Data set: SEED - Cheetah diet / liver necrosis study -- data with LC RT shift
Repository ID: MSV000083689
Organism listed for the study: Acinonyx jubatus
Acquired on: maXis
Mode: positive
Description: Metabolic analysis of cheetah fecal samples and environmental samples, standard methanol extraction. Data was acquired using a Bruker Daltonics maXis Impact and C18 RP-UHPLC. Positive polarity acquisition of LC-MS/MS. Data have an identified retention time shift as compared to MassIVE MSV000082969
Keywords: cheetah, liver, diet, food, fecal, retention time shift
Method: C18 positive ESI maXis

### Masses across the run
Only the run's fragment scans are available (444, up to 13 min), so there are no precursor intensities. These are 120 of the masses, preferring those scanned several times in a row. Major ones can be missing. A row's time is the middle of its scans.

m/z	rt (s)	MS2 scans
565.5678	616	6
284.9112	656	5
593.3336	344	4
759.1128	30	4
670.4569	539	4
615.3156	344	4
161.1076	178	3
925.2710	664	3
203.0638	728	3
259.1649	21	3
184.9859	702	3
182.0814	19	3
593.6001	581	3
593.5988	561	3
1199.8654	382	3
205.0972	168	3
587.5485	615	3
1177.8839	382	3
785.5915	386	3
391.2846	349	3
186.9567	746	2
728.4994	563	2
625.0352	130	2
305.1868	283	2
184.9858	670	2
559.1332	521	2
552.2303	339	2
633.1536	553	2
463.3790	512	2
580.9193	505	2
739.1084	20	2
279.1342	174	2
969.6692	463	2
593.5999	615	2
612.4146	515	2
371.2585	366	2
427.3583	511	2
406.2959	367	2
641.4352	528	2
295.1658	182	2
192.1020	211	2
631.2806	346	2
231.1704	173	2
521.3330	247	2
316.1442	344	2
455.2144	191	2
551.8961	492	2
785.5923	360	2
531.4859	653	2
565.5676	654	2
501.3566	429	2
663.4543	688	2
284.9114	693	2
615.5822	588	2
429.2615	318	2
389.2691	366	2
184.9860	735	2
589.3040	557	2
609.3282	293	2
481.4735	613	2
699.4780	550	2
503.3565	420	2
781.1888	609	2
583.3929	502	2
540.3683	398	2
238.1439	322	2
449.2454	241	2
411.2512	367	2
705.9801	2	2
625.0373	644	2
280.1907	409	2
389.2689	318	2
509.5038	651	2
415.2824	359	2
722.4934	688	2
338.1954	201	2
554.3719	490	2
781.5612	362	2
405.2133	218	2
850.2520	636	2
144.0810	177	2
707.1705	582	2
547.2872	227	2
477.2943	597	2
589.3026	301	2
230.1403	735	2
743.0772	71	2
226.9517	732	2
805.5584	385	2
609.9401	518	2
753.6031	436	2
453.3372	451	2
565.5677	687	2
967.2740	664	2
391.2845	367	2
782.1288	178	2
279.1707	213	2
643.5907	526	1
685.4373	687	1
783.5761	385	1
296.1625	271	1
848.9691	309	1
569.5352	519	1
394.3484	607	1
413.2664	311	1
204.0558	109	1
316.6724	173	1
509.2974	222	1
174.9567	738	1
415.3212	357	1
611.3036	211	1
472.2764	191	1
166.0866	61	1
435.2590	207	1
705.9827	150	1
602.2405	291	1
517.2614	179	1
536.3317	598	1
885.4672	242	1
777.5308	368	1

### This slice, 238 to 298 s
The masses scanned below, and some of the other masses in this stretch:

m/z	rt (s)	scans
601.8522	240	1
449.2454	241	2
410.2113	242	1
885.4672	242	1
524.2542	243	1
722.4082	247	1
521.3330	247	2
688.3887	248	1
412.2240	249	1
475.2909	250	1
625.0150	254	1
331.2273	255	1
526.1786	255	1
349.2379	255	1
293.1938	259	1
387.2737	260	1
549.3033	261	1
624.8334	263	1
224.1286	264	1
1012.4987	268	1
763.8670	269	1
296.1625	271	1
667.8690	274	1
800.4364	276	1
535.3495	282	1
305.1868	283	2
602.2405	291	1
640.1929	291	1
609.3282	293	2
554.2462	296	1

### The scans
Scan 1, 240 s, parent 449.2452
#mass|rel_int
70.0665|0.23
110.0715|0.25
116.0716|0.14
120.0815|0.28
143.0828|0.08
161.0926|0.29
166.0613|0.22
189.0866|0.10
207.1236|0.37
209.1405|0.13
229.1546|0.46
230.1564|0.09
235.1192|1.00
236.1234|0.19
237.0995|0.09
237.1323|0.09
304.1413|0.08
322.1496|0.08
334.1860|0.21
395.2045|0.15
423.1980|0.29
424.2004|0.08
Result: Reads as magnesium adduct ion (MgC17H37N4O8+).

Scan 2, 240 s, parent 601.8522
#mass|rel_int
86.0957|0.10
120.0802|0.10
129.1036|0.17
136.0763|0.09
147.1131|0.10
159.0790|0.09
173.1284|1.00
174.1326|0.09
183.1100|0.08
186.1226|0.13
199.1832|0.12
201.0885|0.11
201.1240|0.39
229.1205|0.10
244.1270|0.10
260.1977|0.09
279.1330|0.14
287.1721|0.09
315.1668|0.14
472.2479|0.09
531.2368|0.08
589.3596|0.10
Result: Small ions: 147.1131 C6H15N2O2+, 136.0763 C8H10NO+. No formula scored well. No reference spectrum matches.

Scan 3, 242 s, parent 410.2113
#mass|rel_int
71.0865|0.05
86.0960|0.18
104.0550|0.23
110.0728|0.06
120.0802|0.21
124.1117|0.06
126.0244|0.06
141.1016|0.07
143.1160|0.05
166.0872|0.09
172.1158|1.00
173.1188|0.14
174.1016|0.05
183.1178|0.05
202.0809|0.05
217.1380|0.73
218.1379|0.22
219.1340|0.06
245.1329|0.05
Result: Likely formula C20H31N3O4S ([M+H]+, ion C20H32N3O4S+). Class: Polypeptides.
Fragment ions: 219.1340 C9H19N2O4+ | 217.1380 C10H21N2OS+ | 183.1178 C14H15+ | 172.1158 C9H18NS+ | 166.0872 C9H12NO2+ | 124.1117 C8H14N+ | 120.0802 C8H10N+ | 86.0960 C5H12N+ | 71.0865 C5H11+

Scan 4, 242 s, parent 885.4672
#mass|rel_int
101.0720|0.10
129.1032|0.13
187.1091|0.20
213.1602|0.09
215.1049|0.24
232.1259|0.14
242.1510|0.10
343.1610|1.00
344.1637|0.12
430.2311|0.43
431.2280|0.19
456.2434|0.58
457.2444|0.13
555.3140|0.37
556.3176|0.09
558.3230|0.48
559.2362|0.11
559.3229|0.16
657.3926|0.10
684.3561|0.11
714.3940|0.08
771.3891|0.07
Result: Small ions: 129.1032 C6H13N2O+, 101.0720 C4H9N2O+. No formula scored well. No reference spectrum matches.

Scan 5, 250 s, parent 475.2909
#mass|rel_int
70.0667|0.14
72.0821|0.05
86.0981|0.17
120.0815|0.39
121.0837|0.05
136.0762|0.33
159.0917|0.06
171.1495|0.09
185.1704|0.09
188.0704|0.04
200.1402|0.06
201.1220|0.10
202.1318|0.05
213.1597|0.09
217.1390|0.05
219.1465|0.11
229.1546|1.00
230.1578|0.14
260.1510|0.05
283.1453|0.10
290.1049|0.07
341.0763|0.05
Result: Likely formula C25H38N4O5 ([M+H]+, ion C25H39N4O5+).
Ranked candidates for C25H38N4O5 [M+H]+: CCC(C)C(NC(=O)C1CCCN1C(=O)C(Cc1ccccc1)NC(=O)C(N)C(C)C)C(=O)O (in silico): 0.12 | CC(C)CC(NC(=O)C1CCCN1C(=O)C(Cc1ccccc1)NC(=O)C(N)C(C)C)C(=O)O (in silico): 0.05 | something else: 0.83
Fragment ions: 283.1453 C17H19N2O2+ | 260.1510 C12H22NO5+ | 229.1546 C11H21N2O3+ | 219.1465 C8H19N4O3+ | 213.1597 C11H21N2O2+ | 200.1402 C9H18N3O2+ | 188.0704 C11H10NO2+ | 171.1495 C9H19N2O+ | 159.0917 C10H11N2+ | 136.0762 C8H10NO+ | 120.0815 C8H10N+

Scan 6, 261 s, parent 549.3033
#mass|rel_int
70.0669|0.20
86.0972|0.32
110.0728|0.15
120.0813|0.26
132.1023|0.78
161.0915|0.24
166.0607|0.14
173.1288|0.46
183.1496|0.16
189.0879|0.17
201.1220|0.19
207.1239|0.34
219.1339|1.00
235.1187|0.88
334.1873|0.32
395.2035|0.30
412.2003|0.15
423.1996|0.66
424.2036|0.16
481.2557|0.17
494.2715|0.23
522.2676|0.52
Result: Small ions: 173.1288 C8H17N2O2+, 166.0607 C7H8N3O2+, 132.1023 C6H14NO2+, 120.0813 C8H10N+, 86.0972 C5H12N+. No formula scored well. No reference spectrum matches.

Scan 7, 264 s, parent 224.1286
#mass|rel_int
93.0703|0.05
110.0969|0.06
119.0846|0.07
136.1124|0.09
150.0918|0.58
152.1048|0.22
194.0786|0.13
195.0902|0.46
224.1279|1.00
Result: Tentative composition C12H18NO3+.
Fragment ions: 224.1279 C12H18NO3+ (precursor) | 195.0902 C10H13NO3+• | 150.0918 C9H12NO+ | 136.1124 C9H14N+ | 110.0969 C7H12N+ | 93.0703 C7H9+

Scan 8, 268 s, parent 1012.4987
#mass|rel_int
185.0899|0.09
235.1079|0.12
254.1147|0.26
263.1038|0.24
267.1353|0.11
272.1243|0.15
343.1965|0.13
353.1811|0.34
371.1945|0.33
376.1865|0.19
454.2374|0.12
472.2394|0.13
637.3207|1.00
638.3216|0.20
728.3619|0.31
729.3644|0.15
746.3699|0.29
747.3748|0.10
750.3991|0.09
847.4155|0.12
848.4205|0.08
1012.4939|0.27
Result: Likely formula C48H69N9O15 ([M+H]+, ion C48H70N9O15+).
Fragment ions: 1012.4939 C48H70N9O15+ (precursor) | 343.1965 C14H31O9+ | 272.1243 C11H18N3O5+ | 235.1079 C12H15N2O3+

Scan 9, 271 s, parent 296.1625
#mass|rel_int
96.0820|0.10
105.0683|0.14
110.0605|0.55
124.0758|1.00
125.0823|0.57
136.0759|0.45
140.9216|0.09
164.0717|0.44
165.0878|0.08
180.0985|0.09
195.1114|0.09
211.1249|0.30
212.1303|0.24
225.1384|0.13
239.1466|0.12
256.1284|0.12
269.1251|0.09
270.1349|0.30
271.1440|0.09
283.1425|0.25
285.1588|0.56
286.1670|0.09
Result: Small ions: 136.0759 C8H10NO+, 125.0823 C5H9N4+, 110.0605 C6H8NO+. No formula scored well. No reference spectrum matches.

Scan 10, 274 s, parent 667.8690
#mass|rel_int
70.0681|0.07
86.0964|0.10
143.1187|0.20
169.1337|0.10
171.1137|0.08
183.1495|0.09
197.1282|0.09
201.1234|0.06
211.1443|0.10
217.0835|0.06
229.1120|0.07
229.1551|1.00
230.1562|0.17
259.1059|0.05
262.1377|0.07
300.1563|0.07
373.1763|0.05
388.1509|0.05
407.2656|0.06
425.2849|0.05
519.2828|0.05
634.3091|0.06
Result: Small ions: 143.1187 C7H15N2O+, 86.0964 C5H12N+. No formula scored well. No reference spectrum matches.

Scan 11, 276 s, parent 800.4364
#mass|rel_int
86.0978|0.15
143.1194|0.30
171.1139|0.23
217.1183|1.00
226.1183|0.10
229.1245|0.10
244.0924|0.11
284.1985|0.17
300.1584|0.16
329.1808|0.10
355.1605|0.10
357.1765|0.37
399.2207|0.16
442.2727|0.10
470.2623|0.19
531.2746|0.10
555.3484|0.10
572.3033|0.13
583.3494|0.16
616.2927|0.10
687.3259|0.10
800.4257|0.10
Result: No formula scored well. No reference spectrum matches.

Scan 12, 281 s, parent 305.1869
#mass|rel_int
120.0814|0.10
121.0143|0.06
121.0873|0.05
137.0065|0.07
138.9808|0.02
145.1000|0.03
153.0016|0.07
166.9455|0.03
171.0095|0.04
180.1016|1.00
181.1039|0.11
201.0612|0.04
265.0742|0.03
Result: Tentatively methyl (2S)-2-(cyclohexylcarbamoylamino)-3-phenylpropanoate, COC(=O)C(Cc1ccccc1)NC(=O)NC1CCCCC1 (C17H24N2O3, [M+H]+). A better scan would help confirm this.
Ranked candidates for C17H24N2O3 [M+H]+: methyl (2S)-2-(cyclohexylcarbamoylamino)-3-phenylpropanoate, COC(=O)C(Cc1ccccc1)NC(=O)NC1CCCCC1: 0.59 | something else: 0.41
Fragment ions: 180.1016 C10H14NO2+ | 120.0814 C8H10N+

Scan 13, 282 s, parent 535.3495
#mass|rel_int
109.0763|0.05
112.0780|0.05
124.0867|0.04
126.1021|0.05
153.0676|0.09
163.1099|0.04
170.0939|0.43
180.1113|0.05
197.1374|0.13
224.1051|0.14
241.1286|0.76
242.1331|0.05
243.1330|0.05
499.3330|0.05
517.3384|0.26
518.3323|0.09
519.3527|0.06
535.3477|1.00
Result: Likely formula C28H46N4O6 ([M+H]+, ion C28H47N4O6+).

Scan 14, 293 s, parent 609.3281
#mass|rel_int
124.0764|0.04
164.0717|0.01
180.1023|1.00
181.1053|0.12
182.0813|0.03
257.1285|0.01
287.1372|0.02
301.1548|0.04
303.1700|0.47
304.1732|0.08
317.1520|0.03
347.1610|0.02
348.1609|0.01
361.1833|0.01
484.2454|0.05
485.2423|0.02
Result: Likely formula C33H44N4O7 ([M+H]+, ion C33H45N4O7+). Class: Tetrapyrroles and derivatives.
Fragment ions: 484.2454 C26H34N3O6+ | 303.1700 C17H23N2O3+ | 180.1023 C10H14NO2+ | 124.0764 C7H10NO+

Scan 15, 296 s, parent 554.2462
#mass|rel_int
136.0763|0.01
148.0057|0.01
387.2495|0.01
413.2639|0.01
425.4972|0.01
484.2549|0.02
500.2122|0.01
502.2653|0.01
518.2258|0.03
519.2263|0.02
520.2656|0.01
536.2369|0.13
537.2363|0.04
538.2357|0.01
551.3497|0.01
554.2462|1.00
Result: Mass differences fit H2O to 536.2369, 2 H2O to 518.2258. Small ions: 136.0763 C8H10NO+. No formula scored well. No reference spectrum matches.

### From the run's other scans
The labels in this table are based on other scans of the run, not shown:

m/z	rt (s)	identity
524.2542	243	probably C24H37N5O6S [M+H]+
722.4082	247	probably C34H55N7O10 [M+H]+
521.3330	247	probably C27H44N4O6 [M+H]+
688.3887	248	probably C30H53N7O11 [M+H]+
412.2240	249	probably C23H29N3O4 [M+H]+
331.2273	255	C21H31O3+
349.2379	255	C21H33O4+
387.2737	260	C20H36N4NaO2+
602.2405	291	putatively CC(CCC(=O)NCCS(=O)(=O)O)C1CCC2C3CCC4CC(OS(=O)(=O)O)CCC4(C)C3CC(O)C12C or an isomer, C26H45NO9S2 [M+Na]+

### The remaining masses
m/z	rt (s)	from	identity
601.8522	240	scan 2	not assigned
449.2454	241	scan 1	probably a magnesium adduct ion
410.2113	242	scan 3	probably C20H31N3O4S [M+H]+
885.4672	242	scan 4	not assigned
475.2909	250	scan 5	probably C25H38N4O5 [M+H]+
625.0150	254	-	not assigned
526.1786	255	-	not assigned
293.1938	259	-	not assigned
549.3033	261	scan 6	not assigned
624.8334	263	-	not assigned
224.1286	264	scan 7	tentatively C12H18NO3+
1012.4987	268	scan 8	probably C48H69N9O15 [M+H]+
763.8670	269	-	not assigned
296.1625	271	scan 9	not assigned
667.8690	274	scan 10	not assigned
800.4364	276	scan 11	not assigned
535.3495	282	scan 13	probably C28H46N4O6 [M+H]+
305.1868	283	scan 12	tentatively methyl (2S)-2-(cyclohexylcarbamoylamino)-3-phenylpropanoate, C17H24N2O3 [M+H]+
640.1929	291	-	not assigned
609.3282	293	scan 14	probably C33H44N4O7 [M+H]+
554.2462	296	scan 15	not assigned